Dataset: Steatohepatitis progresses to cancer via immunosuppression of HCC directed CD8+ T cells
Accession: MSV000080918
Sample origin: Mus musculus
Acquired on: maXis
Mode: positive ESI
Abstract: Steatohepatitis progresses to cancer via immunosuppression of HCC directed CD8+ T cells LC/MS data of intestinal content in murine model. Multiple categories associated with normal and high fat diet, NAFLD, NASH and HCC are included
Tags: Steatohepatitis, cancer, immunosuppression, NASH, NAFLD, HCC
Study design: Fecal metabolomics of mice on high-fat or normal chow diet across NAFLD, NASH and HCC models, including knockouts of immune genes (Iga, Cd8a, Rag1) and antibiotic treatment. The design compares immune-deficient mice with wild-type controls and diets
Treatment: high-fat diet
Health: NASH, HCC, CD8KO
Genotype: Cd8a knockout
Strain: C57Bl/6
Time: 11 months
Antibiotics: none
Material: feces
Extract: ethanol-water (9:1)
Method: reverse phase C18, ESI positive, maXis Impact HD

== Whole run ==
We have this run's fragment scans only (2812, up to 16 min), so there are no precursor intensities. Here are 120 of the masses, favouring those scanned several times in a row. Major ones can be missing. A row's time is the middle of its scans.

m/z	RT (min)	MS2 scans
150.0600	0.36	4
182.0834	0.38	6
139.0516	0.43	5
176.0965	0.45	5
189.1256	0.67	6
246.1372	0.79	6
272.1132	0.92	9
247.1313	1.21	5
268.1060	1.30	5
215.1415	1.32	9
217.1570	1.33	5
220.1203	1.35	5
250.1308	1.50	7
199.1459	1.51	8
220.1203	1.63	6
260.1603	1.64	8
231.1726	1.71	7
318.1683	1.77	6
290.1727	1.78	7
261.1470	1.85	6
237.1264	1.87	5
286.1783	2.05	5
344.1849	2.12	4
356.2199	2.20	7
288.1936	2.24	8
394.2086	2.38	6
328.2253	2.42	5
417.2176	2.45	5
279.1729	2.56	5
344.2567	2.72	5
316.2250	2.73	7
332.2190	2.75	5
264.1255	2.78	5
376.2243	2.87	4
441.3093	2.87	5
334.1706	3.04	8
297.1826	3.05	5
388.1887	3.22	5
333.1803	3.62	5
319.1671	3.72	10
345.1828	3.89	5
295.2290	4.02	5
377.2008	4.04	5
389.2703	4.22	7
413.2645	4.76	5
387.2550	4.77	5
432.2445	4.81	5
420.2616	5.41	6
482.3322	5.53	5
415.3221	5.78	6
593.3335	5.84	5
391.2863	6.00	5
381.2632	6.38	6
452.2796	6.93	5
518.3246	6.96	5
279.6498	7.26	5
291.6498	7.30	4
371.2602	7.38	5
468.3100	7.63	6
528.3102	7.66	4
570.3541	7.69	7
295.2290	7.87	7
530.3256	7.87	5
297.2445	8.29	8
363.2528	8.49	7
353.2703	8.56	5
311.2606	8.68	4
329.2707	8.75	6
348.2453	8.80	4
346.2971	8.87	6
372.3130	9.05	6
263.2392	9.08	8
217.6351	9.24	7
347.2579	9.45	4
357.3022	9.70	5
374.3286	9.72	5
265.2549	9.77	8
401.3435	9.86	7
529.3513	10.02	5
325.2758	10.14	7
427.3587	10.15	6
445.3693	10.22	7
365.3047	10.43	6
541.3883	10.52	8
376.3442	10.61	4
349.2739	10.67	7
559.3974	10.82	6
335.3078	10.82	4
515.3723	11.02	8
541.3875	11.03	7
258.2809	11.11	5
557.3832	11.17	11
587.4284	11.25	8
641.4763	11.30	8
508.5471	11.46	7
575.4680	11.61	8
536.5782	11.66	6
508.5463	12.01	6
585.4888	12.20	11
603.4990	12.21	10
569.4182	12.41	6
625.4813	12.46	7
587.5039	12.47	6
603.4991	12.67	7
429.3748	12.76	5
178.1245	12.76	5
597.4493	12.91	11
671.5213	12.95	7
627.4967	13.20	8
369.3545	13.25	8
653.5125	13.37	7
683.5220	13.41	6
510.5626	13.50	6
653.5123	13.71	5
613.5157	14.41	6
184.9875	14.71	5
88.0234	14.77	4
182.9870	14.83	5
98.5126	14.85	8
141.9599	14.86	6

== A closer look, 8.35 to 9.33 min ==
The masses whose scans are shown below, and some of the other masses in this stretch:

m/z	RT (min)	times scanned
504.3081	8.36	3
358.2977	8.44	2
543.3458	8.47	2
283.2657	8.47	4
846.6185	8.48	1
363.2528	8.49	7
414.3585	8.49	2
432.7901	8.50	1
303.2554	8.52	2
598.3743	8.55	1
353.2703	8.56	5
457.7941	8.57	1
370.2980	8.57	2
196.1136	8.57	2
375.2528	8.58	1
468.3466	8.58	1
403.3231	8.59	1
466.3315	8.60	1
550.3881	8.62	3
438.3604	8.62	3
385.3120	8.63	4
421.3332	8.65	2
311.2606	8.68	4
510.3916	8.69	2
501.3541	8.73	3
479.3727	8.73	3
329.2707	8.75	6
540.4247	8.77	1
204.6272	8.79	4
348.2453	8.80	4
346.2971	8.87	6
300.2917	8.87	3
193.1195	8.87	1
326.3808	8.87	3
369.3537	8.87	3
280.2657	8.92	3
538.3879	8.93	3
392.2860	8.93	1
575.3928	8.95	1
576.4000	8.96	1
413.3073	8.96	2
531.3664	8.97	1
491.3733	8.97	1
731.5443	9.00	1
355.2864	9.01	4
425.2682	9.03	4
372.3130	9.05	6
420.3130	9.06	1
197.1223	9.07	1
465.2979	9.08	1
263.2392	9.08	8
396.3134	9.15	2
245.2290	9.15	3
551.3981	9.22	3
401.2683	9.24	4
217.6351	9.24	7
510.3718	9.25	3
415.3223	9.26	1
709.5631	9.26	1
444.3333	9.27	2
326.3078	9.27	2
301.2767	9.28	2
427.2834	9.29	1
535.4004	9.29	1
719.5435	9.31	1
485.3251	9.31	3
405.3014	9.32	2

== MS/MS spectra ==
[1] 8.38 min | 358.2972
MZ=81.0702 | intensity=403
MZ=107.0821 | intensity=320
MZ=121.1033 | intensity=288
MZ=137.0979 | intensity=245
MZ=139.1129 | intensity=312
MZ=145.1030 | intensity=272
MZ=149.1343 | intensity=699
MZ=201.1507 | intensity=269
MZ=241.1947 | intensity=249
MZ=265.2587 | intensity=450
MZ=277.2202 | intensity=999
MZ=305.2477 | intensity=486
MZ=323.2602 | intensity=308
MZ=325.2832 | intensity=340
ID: Ion formula probably C20H40NO4+.
Assigned peaks:
  81.0702 C6H9+
  121.1033 C9H13+
  137.0979 C9H13O+
  139.1129 C9H15O+
  145.1030 C11H13+
  149.1343 C11H17+
  201.1507 C11H21O3+ (C9H19NO lost)
  241.1947 C18H25+
  277.2202 C18H29O2+
  305.2477 C20H33O2+ (2 H2O + NH3 lost)
  323.2602 C20H35O3+ (H2O + NH3 lost)

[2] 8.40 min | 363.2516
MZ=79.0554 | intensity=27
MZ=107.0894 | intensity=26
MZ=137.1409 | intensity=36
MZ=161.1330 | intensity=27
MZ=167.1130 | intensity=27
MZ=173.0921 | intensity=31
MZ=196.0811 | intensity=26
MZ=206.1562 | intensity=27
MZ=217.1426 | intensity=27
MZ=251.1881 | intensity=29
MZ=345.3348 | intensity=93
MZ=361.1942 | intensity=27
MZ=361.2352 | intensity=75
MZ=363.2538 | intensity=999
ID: Ion formula probably C20H36NaO4+. This scan alone may not settle the call.

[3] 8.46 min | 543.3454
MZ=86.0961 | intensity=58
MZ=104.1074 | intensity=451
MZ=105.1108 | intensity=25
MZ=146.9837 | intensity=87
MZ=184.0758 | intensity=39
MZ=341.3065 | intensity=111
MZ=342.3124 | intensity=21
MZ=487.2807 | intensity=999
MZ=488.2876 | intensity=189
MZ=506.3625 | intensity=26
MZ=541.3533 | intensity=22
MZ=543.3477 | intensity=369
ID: Tentatively the lipid LPS 18:0 (C24H48NO9P, [M+NH4]+). Another ion of the same compound would help confirm this.
Assigned peaks:
  86.0961 C5H12N+
  104.1074 C5H14NO+
  146.9837 C4H4O4P+
  341.3065 C21H41O3+
  487.2807 C20H44N2O9P+ (C4H8 lost)
  543.3477 C24H52N2O9P+ (precursor)

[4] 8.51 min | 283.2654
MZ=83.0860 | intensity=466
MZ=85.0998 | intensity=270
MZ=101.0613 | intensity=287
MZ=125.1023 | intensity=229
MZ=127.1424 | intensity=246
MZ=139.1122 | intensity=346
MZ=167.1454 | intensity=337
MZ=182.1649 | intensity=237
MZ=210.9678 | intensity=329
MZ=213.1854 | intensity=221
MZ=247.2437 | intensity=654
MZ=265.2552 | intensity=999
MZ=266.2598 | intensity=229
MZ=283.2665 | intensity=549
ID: The ion is C18H35O2+.

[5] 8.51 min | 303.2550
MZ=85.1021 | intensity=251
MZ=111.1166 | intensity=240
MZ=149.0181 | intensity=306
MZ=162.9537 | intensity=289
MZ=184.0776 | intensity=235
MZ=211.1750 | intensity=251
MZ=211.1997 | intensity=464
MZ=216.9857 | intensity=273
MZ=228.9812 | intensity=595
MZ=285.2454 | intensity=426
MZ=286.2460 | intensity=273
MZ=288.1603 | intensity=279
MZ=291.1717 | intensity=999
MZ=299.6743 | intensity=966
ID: Ion formula probably C17H35O4+. Much of the strong signal is not assigned to this ion.

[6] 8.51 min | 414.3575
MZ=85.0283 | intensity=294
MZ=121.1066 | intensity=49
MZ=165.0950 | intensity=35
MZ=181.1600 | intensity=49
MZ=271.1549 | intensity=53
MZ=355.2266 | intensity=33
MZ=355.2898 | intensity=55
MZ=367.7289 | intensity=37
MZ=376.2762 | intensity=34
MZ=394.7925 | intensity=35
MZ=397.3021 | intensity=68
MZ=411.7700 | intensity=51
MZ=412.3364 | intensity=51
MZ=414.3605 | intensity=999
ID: Ion formula probably C24H48NO4+. This scan alone may not settle the call.

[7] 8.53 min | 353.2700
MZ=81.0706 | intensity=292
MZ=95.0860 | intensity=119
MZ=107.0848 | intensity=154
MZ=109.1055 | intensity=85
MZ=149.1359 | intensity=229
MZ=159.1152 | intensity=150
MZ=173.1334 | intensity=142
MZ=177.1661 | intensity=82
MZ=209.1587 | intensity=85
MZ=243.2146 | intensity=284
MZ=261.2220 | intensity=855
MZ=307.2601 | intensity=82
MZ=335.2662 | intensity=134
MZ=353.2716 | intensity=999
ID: The ion is C21H37O4+.
Assigned peaks:
  81.0706 C6H9+
  95.0860 C7H11+
  107.0848 C8H11+
  173.1334 C13H17+
  177.1661 C13H21+ (C8H16O4 lost)
  243.2146 C18H27+
  261.2220 C18H29O+ (C3H8O3 lost)
  353.2716 C21H37O4+ (precursor)

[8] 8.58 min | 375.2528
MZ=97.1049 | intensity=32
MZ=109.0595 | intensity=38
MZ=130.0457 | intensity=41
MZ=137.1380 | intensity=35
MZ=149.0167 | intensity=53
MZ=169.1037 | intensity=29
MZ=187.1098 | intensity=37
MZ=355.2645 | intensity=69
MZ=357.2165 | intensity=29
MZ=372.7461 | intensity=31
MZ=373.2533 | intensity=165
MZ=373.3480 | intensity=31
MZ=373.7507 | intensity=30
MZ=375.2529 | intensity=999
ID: The ion is C21H36NaO4+. Another ion of the same compound would help confirm this.

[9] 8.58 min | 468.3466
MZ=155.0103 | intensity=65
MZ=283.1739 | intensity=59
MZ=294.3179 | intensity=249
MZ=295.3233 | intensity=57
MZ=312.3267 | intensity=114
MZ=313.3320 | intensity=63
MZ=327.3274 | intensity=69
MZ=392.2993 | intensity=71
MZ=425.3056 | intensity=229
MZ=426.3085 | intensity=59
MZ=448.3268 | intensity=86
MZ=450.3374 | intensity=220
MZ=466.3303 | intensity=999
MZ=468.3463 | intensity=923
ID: The ion is C23H51NO6P+.

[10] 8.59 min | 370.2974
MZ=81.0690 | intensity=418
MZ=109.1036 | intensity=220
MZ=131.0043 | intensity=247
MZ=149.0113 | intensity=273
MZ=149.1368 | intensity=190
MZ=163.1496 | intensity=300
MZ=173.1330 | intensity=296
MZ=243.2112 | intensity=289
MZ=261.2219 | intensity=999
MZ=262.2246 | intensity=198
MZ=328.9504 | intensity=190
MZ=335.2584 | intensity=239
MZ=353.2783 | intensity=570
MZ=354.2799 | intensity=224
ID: Ion formula probably C21H40NO4+.

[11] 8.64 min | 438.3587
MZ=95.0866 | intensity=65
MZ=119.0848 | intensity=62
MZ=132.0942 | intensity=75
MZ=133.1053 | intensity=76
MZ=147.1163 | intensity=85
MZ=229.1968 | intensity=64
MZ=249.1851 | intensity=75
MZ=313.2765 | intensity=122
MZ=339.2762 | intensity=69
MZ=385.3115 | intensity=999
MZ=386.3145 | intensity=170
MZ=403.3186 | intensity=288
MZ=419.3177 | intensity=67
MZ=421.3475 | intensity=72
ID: Ion C26H48NO4+, likely [M+NH4]+ of C26H44O4; structure open.
Candidates for C26H44O4 [M+NH4]+, with the chance of each:
  0.15 COC(=O)CCC(C)C1CCC2C3C(CCC12C)C1(C)CCC(O)CC1CC3(C)O
  0.06 Obeticholic acid, CCC1C(O)C2C3CCC(C(C)CCC(=O)O)C3(C)CCC2C2(C)CCC(O)CC12
  0.06 CCC1(O)CC2CC(O)CCC2(C)C2CCC3(C)C(C(C)CCC(=O)O)CCC3C21
  0.04 CCCC(CCC(=O)O)C1CCC2C3C(O)CC4CC(O)CCC4(C)C3CCC12C
  0.03 CCC1CC(O)CC2CC(O)C3C4CCC(C(C)CCC(=O)O)C4(C)CCC3C12C
  0.66 none of these
Assigned peaks:
  95.0866 C7H11+
  119.0848 C9H11+
  147.1163 C11H15+
  229.1968 C17H25+
  249.1851 C16H25O2+ (C10H23NO2 lost)
  313.2765 C19H37O3+ (C7H11NO lost)
  385.3115 C26H41O2+ (2 H2O + NH3 lost)

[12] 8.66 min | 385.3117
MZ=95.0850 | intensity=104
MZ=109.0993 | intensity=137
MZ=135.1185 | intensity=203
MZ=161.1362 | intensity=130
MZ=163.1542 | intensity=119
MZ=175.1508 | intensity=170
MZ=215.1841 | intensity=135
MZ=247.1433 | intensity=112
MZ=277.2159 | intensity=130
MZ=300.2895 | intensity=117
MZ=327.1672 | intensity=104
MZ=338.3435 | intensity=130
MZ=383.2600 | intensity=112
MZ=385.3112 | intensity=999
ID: Ion formula probably C26H41O2+. This scan alone may not settle the call.

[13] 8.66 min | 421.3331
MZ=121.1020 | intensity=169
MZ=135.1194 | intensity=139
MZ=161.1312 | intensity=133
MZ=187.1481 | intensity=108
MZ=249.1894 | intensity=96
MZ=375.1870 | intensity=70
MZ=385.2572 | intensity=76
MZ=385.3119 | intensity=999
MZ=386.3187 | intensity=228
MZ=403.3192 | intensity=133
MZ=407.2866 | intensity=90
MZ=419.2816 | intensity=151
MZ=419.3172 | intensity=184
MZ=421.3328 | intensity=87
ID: Elutes with scan 11, and the two masses fit one molecule, C26H44O4, as [M+NH4]+ there and [M+H]+ here. That would make the ion C26H45O4+.
Assigned peaks:
  121.1020 C9H13+
  135.1194 C10H15+
  187.1481 C14H19+
  249.1894 C16H25O2+ (C10H20O2 lost)
  385.3119 C26H41O2+ (2 H2O lost)
  403.3192 C26H43O3+ (H2O lost)
  421.3328 C26H45O4+ (precursor)

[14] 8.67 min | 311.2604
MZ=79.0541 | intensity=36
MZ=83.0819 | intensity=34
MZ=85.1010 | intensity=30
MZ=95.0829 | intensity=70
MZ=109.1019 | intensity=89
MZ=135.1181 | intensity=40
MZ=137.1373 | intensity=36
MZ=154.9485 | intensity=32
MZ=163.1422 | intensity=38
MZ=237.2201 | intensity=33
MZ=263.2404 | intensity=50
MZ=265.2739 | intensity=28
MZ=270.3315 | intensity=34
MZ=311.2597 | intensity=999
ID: Ion formula probably C19H35O3+.

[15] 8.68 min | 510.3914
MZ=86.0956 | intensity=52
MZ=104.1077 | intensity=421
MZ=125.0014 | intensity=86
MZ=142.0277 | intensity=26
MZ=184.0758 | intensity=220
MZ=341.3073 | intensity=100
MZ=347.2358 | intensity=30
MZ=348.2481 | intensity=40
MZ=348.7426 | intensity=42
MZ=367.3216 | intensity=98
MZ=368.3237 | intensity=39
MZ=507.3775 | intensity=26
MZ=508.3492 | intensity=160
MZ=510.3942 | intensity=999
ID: Ion C26H57NO6P+, likely [M+H]+ of C26H56NO6P; structure open.
Assigned peaks:
  86.0956 C5H12N+
  104.1077 C5H14NO+
  125.0014 C2H6O4P+
  142.0277 C2H9NO4P+
  341.3073 C21H41O3+
  367.3216 C23H43O3+
  510.3942 C26H57NO6P+ (precursor)

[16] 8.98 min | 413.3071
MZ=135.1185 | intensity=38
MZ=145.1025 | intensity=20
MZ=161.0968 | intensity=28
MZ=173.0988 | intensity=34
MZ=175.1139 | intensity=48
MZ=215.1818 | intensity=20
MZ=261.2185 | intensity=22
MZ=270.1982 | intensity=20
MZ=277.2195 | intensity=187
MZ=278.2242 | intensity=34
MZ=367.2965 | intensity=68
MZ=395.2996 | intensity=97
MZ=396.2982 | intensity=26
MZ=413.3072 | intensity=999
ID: The ion is C27H41O3+.
Candidates, with the chance of each:
  0.16 CC(CCCC(C)C1CCC2C3=CCC4=CC(=O)CCC4(C)C3CCC21C)C(=O)O as [M+H]+
  0.06 3beta-hydroxycholest-5-en-7-one-26-oate, CC(CCCC(C)C1CCC2C3C(=O)C=C4CC(O)CCC4(C)C3CCC12C)C(=O)O as [M+H-H2O]+
  0.78 none of these
Assigned peaks:
  135.1185 C10H15+
  145.1025 C11H13+
  161.0968 C11H13O+
  173.0988 C12H13O+
  175.1139 C12H15O+
  215.1818 C16H23+ (C11H18O3 lost)
  277.2195 C18H29O2+ (C9H12O lost)
  395.2996 C27H39O2+ (H2O lost)
  413.3072 C27H41O3+ (precursor)

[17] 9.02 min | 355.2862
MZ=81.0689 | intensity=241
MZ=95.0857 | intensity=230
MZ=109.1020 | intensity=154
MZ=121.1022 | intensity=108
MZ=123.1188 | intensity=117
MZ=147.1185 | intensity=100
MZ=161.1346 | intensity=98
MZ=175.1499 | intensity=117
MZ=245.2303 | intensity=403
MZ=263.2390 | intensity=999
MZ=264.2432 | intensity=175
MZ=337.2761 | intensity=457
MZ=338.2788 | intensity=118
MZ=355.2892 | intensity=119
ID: Lipid MG 18:2 (C21H38O4, [M+H]+), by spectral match.
Assigned peaks:
  81.0689 C6H9+
  95.0857 C7H11+
  109.1020 C8H13+
  121.1022 C9H13+
  123.1188 C9H15+
  147.1185 C11H15+
  161.1346 C12H17+
  175.1499 C13H19+
  245.2303 C18H29+
  263.2390 C18H31O+ (C3H8O3 lost)
  337.2761 C21H37O3+ (H2O lost)
  355.2892 C21H39O4+ (precursor)

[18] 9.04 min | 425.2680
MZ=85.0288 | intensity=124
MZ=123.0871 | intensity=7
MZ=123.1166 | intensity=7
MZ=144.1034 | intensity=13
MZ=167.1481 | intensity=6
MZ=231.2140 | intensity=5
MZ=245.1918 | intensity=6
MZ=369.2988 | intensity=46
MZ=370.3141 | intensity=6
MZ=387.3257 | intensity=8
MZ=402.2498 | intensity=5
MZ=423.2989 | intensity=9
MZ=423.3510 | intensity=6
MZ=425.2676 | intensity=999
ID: Tentatively the lipid LPA 17:0 (C20H41O7P, [M+H]+). This scan alone may not settle the call.
Assigned peaks:
  85.0288 C4H5O2+
  123.1166 C9H15+
  231.2140 C17H27+
  245.1918 C17H25O+
  425.2676 C20H42O7P+ (precursor)

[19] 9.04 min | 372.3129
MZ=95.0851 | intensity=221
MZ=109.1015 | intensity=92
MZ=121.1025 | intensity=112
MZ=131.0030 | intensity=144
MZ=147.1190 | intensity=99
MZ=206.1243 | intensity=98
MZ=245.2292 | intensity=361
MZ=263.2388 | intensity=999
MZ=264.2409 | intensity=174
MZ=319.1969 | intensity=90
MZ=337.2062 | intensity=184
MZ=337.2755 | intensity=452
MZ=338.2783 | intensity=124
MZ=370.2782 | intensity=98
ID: Comes out with scan 17, and together they fit one molecule, C21H38O4, as [M+H]+ there and [M+NH4]+ here. That would make the ion C21H42NO4+.
Assigned peaks:
  95.0851 C7H11+
  109.1015 C8H13+
  121.1025 C9H13+
  147.1190 C11H15+
  245.2292 C18H29+
  263.2388 C18H31O+
  337.2755 C21H37O3+ (H2O + NH3 lost)

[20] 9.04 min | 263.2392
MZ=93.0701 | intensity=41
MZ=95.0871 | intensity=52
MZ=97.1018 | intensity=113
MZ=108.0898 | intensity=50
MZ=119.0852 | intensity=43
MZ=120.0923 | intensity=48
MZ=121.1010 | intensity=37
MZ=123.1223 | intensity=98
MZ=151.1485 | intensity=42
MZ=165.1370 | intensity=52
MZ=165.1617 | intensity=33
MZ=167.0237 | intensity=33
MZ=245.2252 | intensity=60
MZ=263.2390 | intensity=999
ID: Ion formula probably C18H31O+. May be an in-source fragment.

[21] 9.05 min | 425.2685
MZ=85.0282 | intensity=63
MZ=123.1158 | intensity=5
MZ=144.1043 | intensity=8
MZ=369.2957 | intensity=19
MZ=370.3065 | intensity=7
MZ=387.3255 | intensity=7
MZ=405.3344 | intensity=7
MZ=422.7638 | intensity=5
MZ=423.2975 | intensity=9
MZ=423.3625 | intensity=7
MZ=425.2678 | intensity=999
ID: Ion formula probably C20H42O7P+. This scan alone may not settle the call.

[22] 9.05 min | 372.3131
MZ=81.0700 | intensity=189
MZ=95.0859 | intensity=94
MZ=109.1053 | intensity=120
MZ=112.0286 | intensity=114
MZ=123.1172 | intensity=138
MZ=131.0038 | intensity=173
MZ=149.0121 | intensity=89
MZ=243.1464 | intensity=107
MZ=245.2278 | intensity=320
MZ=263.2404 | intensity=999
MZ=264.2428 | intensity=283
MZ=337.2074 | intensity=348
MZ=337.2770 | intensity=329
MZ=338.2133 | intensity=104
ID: Elutes with scan 17, and together they fit one molecule, C21H38O4, as [M+H]+ there and [M+NH4]+ here. The ion is then C21H42NO4+.
Assigned peaks:
  81.0700 C6H9+
  95.0859 C7H11+
  123.1172 C9H15+
  245.2278 C18H29+
  263.2404 C18H31O+
  337.2770 C21H37O3+ (H2O + NH3 lost)

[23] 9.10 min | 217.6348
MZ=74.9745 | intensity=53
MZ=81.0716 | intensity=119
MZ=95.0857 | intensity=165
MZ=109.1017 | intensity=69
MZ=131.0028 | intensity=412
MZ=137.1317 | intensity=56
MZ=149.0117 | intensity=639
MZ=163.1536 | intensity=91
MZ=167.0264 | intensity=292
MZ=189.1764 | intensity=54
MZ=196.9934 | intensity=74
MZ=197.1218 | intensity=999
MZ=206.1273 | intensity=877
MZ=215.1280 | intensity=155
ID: No annotation.

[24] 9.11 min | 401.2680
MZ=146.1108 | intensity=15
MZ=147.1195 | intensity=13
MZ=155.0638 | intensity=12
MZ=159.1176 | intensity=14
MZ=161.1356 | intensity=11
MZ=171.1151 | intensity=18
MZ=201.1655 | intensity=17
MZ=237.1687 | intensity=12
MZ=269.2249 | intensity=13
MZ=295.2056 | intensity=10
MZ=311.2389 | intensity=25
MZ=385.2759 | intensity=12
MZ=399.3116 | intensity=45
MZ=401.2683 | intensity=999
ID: Ion formula probably C23H38NaO4+. This scan alone may not settle the call.

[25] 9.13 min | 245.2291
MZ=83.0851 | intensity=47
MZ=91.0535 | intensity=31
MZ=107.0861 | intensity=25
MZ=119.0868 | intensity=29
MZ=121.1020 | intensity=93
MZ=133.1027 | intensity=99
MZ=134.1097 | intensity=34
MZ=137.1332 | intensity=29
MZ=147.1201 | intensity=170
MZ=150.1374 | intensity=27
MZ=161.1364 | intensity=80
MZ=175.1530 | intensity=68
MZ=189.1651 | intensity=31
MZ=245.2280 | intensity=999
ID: The ion is C18H29+.
Candidates for C18H30O [M+H-H2O]+, with the chance of each:
  0.44 octadeca-7,9,12,15-tetraen-6-ol, CCC=CCC=CCC=CC=CC(O)CCCCC
  0.06 octadeca-3,6,10,12-tetraen-9-ol, CCC=CCC=CCC(O)C=CC=CCCCCC
  0.04 octadeca-4,6,9,12-tetraen-3-ol, CCCCCC=CCC=CCC=CC=CC(O)CC
  0.46 none of these
Assigned peaks:
  83.0851 C6H11+ (C12H18 lost)
  91.0535 C7H7+ (C11H22 lost)
  107.0861 C8H11+ (C10H18 lost)
  119.0868 C9H11+ (C9H18 lost)
  121.1020 C9H13+ (C9H16 lost)
  133.1027 C10H13+ (C8H16 lost)
  137.1332 C10H17+ (C8H12 lost)
  189.1651 C14H21+ (C4H8 lost)
  245.2280 C18H29+ (precursor)

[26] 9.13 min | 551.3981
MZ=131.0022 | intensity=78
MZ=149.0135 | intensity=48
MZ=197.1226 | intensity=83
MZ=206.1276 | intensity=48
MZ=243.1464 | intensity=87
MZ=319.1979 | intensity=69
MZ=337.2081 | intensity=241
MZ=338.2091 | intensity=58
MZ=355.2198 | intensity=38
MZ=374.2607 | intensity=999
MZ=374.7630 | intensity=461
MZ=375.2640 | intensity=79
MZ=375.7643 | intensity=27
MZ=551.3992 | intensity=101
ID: Ion formula probably C31H56N2O4P+. Another ion of the same compound would help confirm this.
Assigned peaks:
  149.0135 C3H6N2O3P+
  243.1464 C8H24N2O4P+

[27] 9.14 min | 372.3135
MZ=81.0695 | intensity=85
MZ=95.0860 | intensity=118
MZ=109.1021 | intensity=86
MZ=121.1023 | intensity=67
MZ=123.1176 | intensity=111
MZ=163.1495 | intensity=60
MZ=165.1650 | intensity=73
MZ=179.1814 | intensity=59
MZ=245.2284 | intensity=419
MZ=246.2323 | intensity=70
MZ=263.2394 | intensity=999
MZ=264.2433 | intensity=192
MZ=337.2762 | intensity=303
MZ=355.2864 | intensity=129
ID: Comes out with scan 17, and the two masses fit one molecule, C21H38O4, as [M+H]+ there and [M+NH4]+ here. That would make the ion C21H42NO4+.
Assigned peaks:
  81.0695 C6H9+
  95.0860 C7H11+
  109.1021 C8H13+
  121.1023 C9H13+
  123.1176 C9H15+
  163.1495 C12H19+
  165.1650 C12H21+
  179.1814 C13H23+ (C8H19NO4 lost)
  245.2284 C18H29+
  263.2394 C18H31O+
  337.2762 C21H37O3+ (H2O + NH3 lost)
  355.2864 C21H39O4+ (NH3 lost)

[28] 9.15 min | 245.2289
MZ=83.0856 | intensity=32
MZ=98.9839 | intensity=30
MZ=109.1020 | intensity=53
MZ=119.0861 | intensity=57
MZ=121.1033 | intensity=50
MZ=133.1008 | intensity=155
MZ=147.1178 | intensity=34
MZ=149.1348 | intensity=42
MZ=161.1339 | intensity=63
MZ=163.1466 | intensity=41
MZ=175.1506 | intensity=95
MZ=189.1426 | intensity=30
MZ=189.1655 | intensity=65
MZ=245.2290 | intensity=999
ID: The ion is C18H29+.
Candidates for C18H30O [M+H-H2O]+, with the chance of each:
  0.21 octadeca-7,9,12,15-tetraen-6-ol, CCC=CCC=CCC=CC=CC(O)CCCCC
  0.06 octadeca-4,6,9,12-tetraen-3-ol, CCCCCC=CCC=CCC=CC=CC(O)CC
  0.06 octadeca-3,6,10,12-tetraen-9-ol, CCC=CCC=CCC(O)C=CC=CCCCCC
  0.04 octadeca-3,5,9,12-tetraen-7-ol, CCC=CC=CC(O)CC=CCC=CCCCCC
  0.63 none of these
Assigned peaks:
  83.0856 C6H11+ (C12H18 lost)
  109.1020 C8H13+ (C10H16 lost)
  119.0861 C9H11+ (C9H18 lost)
  121.1033 C9H13+ (C9H16 lost)
  133.1008 C10H13+ (C8H16 lost)
  147.1178 C11H15+ (C7H14 lost)
  149.1348 C11H17+ (C7H12 lost)
  161.1339 C12H17+ (C6H12 lost)
  175.1506 C13H19+ (C5H10 lost)
  189.1655 C14H21+ (C4H8 lost)
  245.2290 C18H29+ (precursor)

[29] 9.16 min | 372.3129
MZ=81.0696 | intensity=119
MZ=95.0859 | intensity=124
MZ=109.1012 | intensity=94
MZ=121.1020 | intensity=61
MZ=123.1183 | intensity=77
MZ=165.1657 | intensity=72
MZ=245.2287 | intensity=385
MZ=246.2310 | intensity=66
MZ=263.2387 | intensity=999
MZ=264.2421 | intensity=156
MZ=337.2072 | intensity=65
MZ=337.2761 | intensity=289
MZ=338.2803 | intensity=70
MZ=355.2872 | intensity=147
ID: Comes out with scan 17, and together they fit one molecule, C21H38O4, as [M+H]+ there and [M+NH4]+ here. Level 3: C21H38O4 | [M+NH4]+ | MG 18:2 or isomer.
Assigned peaks:
  81.0696 C6H9+
  95.0859 C7H11+
  109.1012 C8H13+
  121.1020 C9H13+
  123.1183 C9H15+
  165.1657 C12H21+
  245.2287 C18H29+
  263.2387 C18H31O+
  337.2761 C21H37O3+ (H2O + NH3 lost)

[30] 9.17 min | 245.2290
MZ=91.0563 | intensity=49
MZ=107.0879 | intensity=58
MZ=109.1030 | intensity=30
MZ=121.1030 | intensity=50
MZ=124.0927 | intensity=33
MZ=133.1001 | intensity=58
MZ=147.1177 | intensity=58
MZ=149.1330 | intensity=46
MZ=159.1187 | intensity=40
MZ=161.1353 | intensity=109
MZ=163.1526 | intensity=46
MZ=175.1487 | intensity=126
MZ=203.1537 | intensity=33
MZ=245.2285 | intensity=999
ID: Formula candidates: C18H29+, score 0.61. If C18H29+: fragment formulas: 175.1487 C13H19+, 161.1353 C12H17+, 159.1187 C12H15+, 149.1330 C11H17+, 147.1177 C11H15+, 121.1030 C9H13+, 109.1030 C8H13+, 107.0879 C8H11+, 91.0563 C7H7+.

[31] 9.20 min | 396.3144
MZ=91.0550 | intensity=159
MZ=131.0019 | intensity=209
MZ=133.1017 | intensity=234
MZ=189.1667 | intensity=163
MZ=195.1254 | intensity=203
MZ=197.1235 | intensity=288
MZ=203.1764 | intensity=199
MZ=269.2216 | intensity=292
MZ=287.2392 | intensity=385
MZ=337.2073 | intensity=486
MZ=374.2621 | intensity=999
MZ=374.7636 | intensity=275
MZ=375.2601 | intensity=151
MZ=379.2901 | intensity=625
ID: Ion formula probably C23H42NO4+. This scan alone may not settle the call. Much of the strong signal is not assigned to this ion.

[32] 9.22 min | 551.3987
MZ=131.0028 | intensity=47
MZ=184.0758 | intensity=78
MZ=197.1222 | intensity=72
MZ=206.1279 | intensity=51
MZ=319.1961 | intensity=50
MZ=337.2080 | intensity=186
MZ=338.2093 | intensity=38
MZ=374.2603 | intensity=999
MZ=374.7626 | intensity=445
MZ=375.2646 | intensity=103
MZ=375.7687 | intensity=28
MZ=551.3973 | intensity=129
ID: Ion formula probably C31H56N2O4P+. Another ion of the same compound would help confirm this.

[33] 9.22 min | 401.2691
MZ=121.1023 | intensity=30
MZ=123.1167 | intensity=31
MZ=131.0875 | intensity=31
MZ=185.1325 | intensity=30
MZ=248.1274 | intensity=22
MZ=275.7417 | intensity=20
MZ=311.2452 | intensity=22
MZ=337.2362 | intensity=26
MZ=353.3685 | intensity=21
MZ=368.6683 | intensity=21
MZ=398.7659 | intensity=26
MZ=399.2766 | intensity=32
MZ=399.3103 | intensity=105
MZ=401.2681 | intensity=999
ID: Ion formula probably C23H38NaO4+. This scan alone may not settle the call.

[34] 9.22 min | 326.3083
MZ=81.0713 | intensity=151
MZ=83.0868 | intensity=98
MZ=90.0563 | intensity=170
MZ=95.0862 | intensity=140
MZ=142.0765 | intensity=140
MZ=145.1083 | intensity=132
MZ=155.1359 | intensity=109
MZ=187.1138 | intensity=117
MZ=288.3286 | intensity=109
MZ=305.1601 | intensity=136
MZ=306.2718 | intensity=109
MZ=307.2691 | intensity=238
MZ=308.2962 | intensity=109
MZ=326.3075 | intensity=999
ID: Ion formula probably C20H40NO2+.

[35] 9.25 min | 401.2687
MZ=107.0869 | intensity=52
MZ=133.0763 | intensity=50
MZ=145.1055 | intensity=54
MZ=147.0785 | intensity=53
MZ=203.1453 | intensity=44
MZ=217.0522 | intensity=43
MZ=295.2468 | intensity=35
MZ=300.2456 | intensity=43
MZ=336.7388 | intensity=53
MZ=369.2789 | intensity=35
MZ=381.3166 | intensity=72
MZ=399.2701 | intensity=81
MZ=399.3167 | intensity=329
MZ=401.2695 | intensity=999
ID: Ion formula probably C23H38NaO4+. This scan alone may not settle the call.

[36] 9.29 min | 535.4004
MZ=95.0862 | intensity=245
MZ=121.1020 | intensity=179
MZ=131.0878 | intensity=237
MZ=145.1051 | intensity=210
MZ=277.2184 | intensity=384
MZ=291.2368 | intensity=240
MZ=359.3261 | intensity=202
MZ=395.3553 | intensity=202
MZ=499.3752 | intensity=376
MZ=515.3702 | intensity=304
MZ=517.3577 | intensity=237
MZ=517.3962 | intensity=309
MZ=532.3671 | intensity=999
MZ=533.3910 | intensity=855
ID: Ion formula probably C32H55O6+. Another ion of the same compound would help confirm this.

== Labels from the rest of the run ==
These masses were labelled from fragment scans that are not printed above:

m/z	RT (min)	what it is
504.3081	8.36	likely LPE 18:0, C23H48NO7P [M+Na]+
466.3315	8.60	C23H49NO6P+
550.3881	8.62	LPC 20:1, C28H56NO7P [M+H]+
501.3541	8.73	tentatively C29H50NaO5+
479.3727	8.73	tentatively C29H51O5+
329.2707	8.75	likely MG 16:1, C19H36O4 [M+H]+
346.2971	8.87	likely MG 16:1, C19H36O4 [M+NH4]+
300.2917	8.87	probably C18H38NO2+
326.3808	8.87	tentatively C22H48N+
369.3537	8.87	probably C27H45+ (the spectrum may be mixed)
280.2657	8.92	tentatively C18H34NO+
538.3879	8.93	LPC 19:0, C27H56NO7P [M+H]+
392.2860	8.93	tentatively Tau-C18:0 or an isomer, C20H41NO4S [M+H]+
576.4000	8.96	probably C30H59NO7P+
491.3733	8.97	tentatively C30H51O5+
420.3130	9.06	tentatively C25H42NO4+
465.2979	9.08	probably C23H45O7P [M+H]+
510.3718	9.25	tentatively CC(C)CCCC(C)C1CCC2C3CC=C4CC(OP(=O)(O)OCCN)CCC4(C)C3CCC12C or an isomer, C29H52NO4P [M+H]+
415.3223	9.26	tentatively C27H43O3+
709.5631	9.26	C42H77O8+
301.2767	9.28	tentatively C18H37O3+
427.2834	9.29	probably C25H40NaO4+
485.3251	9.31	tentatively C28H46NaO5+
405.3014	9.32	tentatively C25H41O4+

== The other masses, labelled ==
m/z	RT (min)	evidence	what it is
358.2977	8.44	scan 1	tentatively C20H40NO4+
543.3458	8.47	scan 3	tentatively LPS 18:0, C24H48NO9P [M+NH4]+
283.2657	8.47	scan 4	probably C18H35O2+
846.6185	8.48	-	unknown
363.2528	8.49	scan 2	tentatively C20H36NaO4+
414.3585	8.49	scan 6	tentatively C24H48NO4+
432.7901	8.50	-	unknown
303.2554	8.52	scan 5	tentatively C17H35O4+ (the spectrum may be mixed)
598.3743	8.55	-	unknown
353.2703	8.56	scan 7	C21H37O4+
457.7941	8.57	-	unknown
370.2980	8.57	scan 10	tentatively C21H40NO4+
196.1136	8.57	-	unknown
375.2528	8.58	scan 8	probably C21H36NaO4+
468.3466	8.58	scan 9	probably C23H51NO6P+
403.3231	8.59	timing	probably [M+H-H2O]+ of the molecule that gives 438.3604 (C26H44O4)
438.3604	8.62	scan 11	probably C26H44O4 [M+NH4]+
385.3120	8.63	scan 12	tentatively C26H41O2+
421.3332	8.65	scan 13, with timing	probably [M+H]+ of the molecule that gives 438.3604 (C26H44O4)
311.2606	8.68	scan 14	tentatively C19H35O3+
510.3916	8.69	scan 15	probably C26H56NO6P [M+H]+
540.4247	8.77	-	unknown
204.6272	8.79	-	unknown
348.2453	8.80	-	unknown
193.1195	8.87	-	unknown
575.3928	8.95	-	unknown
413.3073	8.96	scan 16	C27H41O3+
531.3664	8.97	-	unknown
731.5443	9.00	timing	probably [2M+Na]+ of the molecule that gives 355.2864 (putatively MG 18:2)
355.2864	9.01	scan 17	putatively MG 18:2, C21H38O4 [M+H]+
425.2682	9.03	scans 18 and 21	tentatively LPA 17:0, C20H41O7P [M+H]+
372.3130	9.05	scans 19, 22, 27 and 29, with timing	probably [M+NH4]+ of the molecule that gives 355.2864 (putatively MG 18:2)
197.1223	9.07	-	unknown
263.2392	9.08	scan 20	tentatively C18H31O+
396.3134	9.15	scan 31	tentatively C23H42NO4+ (the spectrum may be mixed)
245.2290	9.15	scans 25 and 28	C18H29+
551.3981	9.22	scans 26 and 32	tentatively C31H56N2O4P+
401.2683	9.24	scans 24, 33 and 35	tentatively C23H38NaO4+
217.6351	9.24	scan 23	unknown
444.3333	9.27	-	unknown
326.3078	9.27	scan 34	tentatively C20H40NO2+
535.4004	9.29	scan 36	tentatively C32H55O6+
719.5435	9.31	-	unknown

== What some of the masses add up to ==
- At 8.62 min, 3 masses probably come from one molecule, C26H44O4: 438.3604 [M+NH4]+, 421.3332 [M+H]+ and 403.3231 [M+H-H2O]+.
- At 9.01 min, 3 masses probably come from one molecule, putatively MG 18:2 (C21H38O4): 355.2864 [M+H]+, 372.3130 [M+NH4]+ and 731.5443 [2M+Na]+.